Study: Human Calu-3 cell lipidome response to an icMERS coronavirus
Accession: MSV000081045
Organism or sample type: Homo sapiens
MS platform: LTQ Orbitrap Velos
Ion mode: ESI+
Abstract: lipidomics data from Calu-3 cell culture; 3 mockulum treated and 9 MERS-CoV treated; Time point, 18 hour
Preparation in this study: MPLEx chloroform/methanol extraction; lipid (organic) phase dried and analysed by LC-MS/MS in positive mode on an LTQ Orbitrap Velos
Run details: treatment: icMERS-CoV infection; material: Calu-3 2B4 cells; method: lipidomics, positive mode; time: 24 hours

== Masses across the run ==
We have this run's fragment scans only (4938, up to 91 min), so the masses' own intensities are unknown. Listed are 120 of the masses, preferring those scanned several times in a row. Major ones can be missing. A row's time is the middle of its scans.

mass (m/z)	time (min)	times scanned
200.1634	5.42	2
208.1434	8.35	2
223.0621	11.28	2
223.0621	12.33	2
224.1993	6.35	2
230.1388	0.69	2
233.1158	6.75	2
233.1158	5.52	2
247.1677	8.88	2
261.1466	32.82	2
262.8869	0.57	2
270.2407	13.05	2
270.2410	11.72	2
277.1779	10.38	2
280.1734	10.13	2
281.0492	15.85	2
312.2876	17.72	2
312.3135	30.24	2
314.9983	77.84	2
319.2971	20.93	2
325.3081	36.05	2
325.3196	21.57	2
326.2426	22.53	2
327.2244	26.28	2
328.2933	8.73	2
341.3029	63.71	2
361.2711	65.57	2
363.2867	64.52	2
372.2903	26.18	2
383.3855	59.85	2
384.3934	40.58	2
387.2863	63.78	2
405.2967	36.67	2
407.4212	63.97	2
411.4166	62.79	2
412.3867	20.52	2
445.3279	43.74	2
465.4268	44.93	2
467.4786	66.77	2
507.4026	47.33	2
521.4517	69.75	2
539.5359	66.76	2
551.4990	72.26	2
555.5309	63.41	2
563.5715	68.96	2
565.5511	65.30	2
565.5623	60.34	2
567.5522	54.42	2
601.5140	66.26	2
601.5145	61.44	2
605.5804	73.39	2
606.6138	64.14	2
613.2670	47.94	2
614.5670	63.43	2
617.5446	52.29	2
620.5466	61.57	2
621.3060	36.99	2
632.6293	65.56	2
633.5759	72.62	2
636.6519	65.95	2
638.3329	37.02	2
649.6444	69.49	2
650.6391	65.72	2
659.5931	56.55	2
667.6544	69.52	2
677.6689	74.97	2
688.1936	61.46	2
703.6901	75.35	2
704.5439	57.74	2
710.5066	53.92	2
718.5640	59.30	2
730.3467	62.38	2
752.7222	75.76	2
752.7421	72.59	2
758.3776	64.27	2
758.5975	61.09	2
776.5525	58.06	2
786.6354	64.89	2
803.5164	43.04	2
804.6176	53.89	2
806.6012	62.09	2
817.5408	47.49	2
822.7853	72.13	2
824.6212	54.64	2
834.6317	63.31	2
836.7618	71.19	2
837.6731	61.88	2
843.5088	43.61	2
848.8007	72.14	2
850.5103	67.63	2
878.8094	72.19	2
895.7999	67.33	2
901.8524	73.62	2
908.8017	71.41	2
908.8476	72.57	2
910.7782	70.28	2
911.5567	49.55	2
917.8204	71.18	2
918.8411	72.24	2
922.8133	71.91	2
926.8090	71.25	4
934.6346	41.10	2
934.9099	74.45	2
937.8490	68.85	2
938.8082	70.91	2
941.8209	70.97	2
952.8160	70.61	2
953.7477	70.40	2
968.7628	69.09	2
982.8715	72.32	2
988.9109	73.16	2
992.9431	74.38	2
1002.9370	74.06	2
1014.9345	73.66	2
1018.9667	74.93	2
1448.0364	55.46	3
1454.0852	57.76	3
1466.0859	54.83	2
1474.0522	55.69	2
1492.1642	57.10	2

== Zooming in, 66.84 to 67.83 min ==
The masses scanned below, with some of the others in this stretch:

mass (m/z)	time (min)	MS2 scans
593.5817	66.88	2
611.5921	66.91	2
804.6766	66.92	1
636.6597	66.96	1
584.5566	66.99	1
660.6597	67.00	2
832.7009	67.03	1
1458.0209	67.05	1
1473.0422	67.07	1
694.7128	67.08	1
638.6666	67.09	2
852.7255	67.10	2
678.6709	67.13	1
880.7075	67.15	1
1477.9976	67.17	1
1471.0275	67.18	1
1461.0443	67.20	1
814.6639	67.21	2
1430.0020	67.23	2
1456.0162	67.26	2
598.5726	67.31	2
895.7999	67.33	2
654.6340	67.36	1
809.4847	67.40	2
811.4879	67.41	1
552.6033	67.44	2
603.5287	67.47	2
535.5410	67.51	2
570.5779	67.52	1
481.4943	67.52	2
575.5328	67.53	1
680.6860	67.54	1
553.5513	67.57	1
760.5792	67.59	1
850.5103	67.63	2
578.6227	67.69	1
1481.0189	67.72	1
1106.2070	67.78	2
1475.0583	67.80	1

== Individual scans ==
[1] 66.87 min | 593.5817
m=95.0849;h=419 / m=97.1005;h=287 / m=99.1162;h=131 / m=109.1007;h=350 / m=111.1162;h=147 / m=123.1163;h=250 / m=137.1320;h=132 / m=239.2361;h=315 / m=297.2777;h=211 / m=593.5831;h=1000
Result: Ion formula probably C39H77O3+. This scan alone may not settle the call. Estimated probability 0.71.
Peaks:
  95.0849 C7H11+
  97.1005 C7H13+
  99.1162 C7H15+
  109.1007 C8H13+
  111.1162 C8H15+
  123.1163 C9H15+
  137.1320 C10H17+
  239.2361 C16H31O+
  297.2777 C19H37O2+
  593.5831 C39H77O3+ (precursor)

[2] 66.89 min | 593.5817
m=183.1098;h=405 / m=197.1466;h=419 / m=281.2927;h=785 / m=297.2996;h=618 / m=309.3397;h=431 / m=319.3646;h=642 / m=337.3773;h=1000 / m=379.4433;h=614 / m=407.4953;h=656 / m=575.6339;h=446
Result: Ion formula probably C39H77O3+. This scan alone may not settle the call. Some main peaks are unassigned, so the spectrum may be mixed.

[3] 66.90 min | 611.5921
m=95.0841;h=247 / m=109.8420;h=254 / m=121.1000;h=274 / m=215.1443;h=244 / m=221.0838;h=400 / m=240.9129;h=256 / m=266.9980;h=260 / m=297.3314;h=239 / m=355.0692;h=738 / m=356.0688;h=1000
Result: Ion formula C39H79O4+; adduct and structure open. This scan alone may not settle the call.

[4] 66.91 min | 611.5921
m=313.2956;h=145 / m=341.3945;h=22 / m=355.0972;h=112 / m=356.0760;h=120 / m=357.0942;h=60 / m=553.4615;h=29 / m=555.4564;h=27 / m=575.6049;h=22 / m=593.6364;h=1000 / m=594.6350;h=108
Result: Ion formula probably C39H79O4+. This scan alone may not settle the call. Some main peaks are unassigned, so the spectrum may be mixed.

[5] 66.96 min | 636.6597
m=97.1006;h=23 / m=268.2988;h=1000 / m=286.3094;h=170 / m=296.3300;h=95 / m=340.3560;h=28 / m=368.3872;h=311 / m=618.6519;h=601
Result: [M+H]+ of C42H85NO2; a weak lead is N-[(2S,3R)-3-hydroxyoctadecan-2-yl]tetracosanamide, CCCCCCCCCCCCCCCCCCCCCCCC(=O)NC(C)C(O)CCCCCCCCCCCCCCC or something close to it. Estimated probability 0.53.
Peaks:
  268.2988 C18H38N+
  286.3094 C18H40NO+
  296.3300 C20H42N+
  368.3872 C24H50NO+
  618.6519 C42H84NO+

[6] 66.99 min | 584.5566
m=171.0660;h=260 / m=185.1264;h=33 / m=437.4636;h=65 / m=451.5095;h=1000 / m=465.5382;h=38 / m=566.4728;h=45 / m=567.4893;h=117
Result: Ion formula probably C36H74NO4+. This scan alone may not settle the call. Estimated probability 0.87.

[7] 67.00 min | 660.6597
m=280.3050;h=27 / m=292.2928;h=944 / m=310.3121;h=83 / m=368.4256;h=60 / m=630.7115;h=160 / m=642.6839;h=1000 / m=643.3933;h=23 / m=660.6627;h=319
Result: Ion formula C44H86NO2+; adduct and structure open. This scan alone may not settle the call. Some main peaks are unassigned, so the spectrum may be mixed.

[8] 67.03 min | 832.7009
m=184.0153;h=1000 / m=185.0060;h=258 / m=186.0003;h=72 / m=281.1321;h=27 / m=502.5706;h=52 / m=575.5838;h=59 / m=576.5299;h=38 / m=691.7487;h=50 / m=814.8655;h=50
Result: Ion formula probably C48H97NO7P+. What was isolated is the M+2 isotope of that ion. Estimated probability 0.65.

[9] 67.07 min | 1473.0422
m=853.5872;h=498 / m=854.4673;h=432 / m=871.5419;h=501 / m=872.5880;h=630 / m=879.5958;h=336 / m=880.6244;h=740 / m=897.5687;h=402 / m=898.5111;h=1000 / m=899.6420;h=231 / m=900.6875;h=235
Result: Ion formula probably C81H152NO17P2+. This scan alone may not settle the call. Some main peaks are unassigned, so the spectrum may be mixed.

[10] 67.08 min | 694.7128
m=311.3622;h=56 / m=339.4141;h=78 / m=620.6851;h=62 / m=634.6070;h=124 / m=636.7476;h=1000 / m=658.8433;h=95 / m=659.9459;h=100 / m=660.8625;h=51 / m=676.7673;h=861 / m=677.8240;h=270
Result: Reads as inorganic or metal-containing ion. Estimated probability 0.65.

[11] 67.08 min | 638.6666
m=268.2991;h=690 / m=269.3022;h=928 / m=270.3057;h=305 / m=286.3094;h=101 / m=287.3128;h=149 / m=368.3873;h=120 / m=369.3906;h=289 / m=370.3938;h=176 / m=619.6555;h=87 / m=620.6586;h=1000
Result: Ion formula probably C42H86NO2+. What was isolated is the M+2 isotope of that ion.

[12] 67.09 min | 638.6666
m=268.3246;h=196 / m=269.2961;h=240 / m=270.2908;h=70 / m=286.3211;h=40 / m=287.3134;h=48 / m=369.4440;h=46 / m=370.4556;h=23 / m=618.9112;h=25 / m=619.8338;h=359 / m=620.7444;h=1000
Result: Ion formula probably C42H86NO2+. What was isolated is the M+2 isotope of that ion.

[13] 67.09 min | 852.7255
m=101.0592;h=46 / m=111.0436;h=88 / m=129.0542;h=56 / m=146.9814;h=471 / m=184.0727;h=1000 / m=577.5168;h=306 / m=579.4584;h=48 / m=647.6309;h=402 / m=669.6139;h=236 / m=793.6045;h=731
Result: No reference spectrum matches. Formula: undetermined. Small ions: 129.0542 C6H9O3+, 111.0436 C6H7O2+.

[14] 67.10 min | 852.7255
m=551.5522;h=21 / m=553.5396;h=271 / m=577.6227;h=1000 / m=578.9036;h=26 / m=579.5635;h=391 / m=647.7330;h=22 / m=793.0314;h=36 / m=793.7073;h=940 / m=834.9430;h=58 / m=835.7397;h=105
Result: Ion formula probably C51H98NO8+. This scan alone may not settle the call.

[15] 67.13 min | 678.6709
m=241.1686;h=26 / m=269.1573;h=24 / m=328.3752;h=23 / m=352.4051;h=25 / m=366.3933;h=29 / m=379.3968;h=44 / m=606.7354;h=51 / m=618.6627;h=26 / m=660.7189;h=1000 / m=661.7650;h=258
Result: Reads as inorganic or metal-containing ion. Estimated probability 0.65.

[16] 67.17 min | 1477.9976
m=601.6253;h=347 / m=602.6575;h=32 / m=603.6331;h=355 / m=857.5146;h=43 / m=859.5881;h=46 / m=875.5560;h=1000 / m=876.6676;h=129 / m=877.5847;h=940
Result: Ion formula probably C81H148NaO17P2+. This scan alone may not settle the call. Some main peaks are unassigned, so the spectrum may be mixed.

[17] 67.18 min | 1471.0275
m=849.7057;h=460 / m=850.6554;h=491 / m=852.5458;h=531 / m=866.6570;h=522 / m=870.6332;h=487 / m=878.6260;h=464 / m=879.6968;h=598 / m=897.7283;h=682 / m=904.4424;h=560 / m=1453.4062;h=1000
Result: Ion formula probably C81H150NO17P2+. This scan alone may not settle the call. Some main peaks are unassigned, so the spectrum may be mixed.

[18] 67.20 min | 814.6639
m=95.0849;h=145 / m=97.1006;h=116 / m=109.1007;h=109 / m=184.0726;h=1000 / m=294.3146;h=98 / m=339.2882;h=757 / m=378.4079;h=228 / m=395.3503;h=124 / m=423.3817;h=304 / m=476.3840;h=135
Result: Ion formula C47H93NO7P+; adduct and structure open. Estimated probability 0.97. Likely class: Glycerophospholipids.
Peaks:
  95.0849 C7H11+
  97.1006 C7H13+
  109.1007 C8H13+
  184.0726 C5H15NO4P+
  294.3146 C20H40N+
  339.2882 C21H39O3+
  378.4079 C26H52N+
  395.3503 C25H47O3+
  423.3817 C27H51O3+
  476.3840 C26H55NO4P+

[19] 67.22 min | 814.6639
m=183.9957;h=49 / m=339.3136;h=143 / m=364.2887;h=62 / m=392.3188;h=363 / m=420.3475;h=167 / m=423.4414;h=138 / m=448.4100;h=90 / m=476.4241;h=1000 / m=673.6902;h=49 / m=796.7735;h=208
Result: Ion formula C47H93NO7P+; adduct and structure open. This scan alone may not settle the call.

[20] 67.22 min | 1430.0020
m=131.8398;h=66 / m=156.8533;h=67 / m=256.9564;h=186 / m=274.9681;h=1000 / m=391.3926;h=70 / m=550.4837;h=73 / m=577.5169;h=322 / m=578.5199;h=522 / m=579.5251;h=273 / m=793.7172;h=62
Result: Ion formula probably C79H147O17P2+. Another ion of the same compound would help confirm this.

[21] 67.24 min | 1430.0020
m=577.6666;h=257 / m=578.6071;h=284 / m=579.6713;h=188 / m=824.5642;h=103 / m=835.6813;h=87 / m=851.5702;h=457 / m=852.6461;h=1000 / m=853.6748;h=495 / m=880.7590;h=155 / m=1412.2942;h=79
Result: Ion formula probably C79H147O17P2+. Another ion of the same compound would help confirm this. Some main peaks are unassigned, so the spectrum may be mixed.

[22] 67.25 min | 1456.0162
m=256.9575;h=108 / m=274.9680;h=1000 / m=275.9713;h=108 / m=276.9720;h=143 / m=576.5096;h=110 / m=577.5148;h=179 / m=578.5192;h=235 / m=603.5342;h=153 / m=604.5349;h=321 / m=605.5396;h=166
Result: Ion formula probably C81H149O17P2+. Another ion of the same compound would help confirm this.

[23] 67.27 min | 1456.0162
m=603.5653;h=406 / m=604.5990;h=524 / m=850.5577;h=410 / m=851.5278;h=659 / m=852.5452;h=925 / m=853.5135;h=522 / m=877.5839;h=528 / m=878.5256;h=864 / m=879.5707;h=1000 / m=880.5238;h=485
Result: Ion formula probably C81H149O17P2+. Another ion of the same compound would help confirm this. Some main peaks are unassigned, so the spectrum may be mixed.

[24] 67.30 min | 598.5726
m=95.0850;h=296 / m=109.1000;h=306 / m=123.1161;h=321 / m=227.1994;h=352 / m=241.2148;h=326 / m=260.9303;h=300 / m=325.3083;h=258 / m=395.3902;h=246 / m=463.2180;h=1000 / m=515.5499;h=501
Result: Ion formula probably C37H76NO4+.

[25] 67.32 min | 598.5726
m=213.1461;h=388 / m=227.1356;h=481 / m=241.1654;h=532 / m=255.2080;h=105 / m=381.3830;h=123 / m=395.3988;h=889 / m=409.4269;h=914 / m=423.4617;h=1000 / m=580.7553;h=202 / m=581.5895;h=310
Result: Ion formula probably C37H76NO4+.

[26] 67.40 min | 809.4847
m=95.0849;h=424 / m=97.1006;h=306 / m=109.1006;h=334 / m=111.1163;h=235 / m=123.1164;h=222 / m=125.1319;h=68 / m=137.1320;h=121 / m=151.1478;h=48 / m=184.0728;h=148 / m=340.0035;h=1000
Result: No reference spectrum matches. Formula: undetermined. Small ions: 137.1320 C10H17+, 125.1319 C9H17+, 123.1164 C9H15+, 111.1163 C8H15+, 109.1006 C8H13+, 97.1006 C7H13+, 95.0849 C7H11+.

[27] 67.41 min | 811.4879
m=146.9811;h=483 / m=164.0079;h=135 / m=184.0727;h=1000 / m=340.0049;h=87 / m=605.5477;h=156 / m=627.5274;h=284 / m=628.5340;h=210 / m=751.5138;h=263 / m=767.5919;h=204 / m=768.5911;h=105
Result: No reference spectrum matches. Formula: undetermined.

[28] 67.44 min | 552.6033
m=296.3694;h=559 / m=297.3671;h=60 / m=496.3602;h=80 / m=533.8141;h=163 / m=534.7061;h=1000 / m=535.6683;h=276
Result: Reads as inorganic or metal-containing ion. Estimated probability 0.65.

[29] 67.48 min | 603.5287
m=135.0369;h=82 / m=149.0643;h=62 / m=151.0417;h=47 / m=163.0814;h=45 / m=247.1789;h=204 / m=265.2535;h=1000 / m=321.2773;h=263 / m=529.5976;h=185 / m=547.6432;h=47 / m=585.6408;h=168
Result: Ion formula probably C39H71O4+.

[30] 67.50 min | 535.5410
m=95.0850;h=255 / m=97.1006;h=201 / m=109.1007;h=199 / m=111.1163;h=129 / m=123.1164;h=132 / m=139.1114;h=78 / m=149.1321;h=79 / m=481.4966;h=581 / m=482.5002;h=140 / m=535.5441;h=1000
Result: Reads as inorganic or metal-containing ion. This scan alone may not settle the call. Estimated probability 0.78.

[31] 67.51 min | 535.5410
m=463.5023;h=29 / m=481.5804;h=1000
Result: Reads as inorganic or metal-containing ion. This scan alone may not settle the call. Estimated probability 0.78.

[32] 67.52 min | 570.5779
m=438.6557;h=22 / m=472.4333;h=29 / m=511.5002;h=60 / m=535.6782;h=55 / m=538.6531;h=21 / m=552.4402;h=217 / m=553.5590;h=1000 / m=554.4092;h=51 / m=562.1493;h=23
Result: Ion formula probably C36H76NO3+. This scan alone may not settle the call.

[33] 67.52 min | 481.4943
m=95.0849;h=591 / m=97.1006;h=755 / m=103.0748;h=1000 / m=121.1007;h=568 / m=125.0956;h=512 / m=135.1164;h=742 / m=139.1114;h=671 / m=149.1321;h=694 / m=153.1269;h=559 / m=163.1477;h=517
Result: [M+H]+ of C32H64O2; a weak lead is Methyl hentriacontanoate, CCCCCCCCCCCCCCCCCCCCCCCCCCCCCCC(=O)OC or something close to it. Estimated probability 0.51. Likely class: Fatty Acyls.
Peaks:
  95.0849 C7H11+
  97.1006 C7H13+
  103.0748 C5H11O2+
  121.1007 C9H13+
  125.0956 C8H13O+
  135.1164 C10H15+
  139.1114 C9H15O+
  149.1321 C11H17+
  153.1269 C10H17O+
  163.1477 C12H19+
Ranked candidates for C32H64O2 [M+H]+:
  Methyl hentriacontanoate, CCCCCCCCCCCCCCCCCCCCCCCCCCCCCCC(=O)OC (21%)
  ethyl triacontanoate, CCCCCCCCCCCCCCCCCCCCCCCCCCCCCC(=O)OCC (5%)
  hexyl hexacosanoate, CCCCCCCCCCCCCCCCCCCCCCCCCC(=O)OCCCCCC (4%)
  none of these (70%)

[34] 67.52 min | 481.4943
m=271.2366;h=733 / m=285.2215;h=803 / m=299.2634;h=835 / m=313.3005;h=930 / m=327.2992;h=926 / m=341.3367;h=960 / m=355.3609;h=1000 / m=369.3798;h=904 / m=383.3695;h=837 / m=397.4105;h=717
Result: Ion formula probably C32H65O2+. This scan alone may not settle the call. Some main peaks are unassigned, so the spectrum may be mixed.

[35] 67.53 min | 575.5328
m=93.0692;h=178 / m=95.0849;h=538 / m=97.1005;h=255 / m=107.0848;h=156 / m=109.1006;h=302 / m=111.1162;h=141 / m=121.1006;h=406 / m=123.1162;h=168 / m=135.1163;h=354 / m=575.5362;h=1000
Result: Ion formula probably C36H72NaO3+. Another ion of the same compound would help confirm this. Estimated probability 0.64.
Peaks:
  93.0692 C7H9+
  95.0849 C7H11+
  97.1005 C7H13+
  107.0848 C8H11+
  109.1006 C8H13+
  111.1162 C8H15+
  121.1006 C9H13+
  123.1162 C9H15+
  135.1163 C10H15+
  575.5362 C36H72NaO3+ (precursor)

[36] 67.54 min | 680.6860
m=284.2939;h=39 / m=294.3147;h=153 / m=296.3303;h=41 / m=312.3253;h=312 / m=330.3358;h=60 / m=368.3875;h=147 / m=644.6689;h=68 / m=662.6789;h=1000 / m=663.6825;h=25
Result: C44H89NO3, seen as [M+H]+: Cer 44:0;O2. (ceramide).
Peaks:
  284.2939 C18H38NO+
  294.3147 C20H40N+
  312.3253 C20H42NO+
  330.3358 C20H44NO2+
  368.3875 C24H50NO+
  644.6689 C44H86NO+
  662.6789 C44H88NO2+

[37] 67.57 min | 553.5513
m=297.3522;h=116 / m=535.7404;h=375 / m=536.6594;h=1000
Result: Ion formula probably C36H73O3+. Another ion of the same compound would help confirm this.

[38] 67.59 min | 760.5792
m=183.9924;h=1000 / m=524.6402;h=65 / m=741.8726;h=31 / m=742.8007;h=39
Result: Ion formula probably C42H83NO8P+. This scan alone may not settle the call.

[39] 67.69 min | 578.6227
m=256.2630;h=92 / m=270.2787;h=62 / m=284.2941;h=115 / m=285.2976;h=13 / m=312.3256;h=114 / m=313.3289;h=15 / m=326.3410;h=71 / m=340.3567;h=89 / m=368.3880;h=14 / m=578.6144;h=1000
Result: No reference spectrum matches. Formula: undetermined.

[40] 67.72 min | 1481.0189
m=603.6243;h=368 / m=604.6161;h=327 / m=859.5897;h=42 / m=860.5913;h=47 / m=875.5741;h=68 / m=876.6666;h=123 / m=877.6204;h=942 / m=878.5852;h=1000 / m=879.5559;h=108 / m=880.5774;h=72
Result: Ion formula probably C81H150NaO17P2+. What was isolated is the M+1 isotope of that ion.

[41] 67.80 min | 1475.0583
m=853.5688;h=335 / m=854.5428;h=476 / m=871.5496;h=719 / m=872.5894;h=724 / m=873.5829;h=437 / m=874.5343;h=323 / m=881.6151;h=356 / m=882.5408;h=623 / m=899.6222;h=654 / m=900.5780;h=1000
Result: Ion formula probably C81H154NO17P2+. Some main peaks are unassigned, so the spectrum may be mixed.

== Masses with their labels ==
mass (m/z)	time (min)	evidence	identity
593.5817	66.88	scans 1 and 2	tentatively C39H77O3+
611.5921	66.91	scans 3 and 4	probably C39H79O4+
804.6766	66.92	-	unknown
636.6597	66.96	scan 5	tentatively N-[(2S,3R)-3-hydroxyoctadecan-2-yl]tetracosanamide or an isomer, C42H85NO2 [M+H]+
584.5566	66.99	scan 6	tentatively C36H74NO4+
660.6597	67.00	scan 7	probably C44H86NO2+ (the spectrum may be mixed)
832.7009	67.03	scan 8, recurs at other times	perhaps an isotope peak of C48H97NO7P+ (perhaps background, or a peak's tail)
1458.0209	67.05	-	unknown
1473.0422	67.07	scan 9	tentatively C81H152NO17P2+ (the spectrum may be mixed)
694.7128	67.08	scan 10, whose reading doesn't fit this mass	unknown
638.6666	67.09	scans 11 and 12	perhaps an isotope peak of C42H86NO2+
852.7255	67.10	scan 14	tentatively C51H98NO8+
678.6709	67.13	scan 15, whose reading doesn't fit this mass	unknown
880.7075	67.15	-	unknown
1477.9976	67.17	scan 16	tentatively C81H148NaO17P2+ (the spectrum may be mixed)
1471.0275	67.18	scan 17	tentatively C81H150NO17P2+ (the spectrum may be mixed)
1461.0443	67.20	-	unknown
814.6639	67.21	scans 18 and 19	C47H93NO7P+
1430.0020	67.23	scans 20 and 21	tentatively C79H147O17P2+
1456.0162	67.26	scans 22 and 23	tentatively C81H149O17P2+
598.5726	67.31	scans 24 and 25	tentatively C37H76NO4+
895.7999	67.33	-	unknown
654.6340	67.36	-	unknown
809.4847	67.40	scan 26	unknown
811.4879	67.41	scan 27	unknown
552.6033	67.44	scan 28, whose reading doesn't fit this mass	unknown
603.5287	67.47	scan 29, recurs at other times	tentatively C39H71O4+ (perhaps background, or a peak's tail)
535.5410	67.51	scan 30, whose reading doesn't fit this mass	unknown
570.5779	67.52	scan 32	tentatively C36H76NO3+
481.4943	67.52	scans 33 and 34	tentatively Methyl hentriacontanoate or an isomer, C32H64O2 [M+H]+
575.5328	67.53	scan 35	tentatively C36H72NaO3+
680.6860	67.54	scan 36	putatively Cer 44:0;O2, C44H89NO3 [M+H]+
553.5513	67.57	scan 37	tentatively C36H73O3+
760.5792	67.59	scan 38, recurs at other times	tentatively C42H83NO8P+ (perhaps background, or a peak's tail)
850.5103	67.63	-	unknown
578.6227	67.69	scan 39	unknown
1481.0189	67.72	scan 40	perhaps an isotope peak of C81H150NaO17P2+
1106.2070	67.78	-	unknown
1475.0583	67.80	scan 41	tentatively C81H154NO17P2+ (the spectrum may be mixed)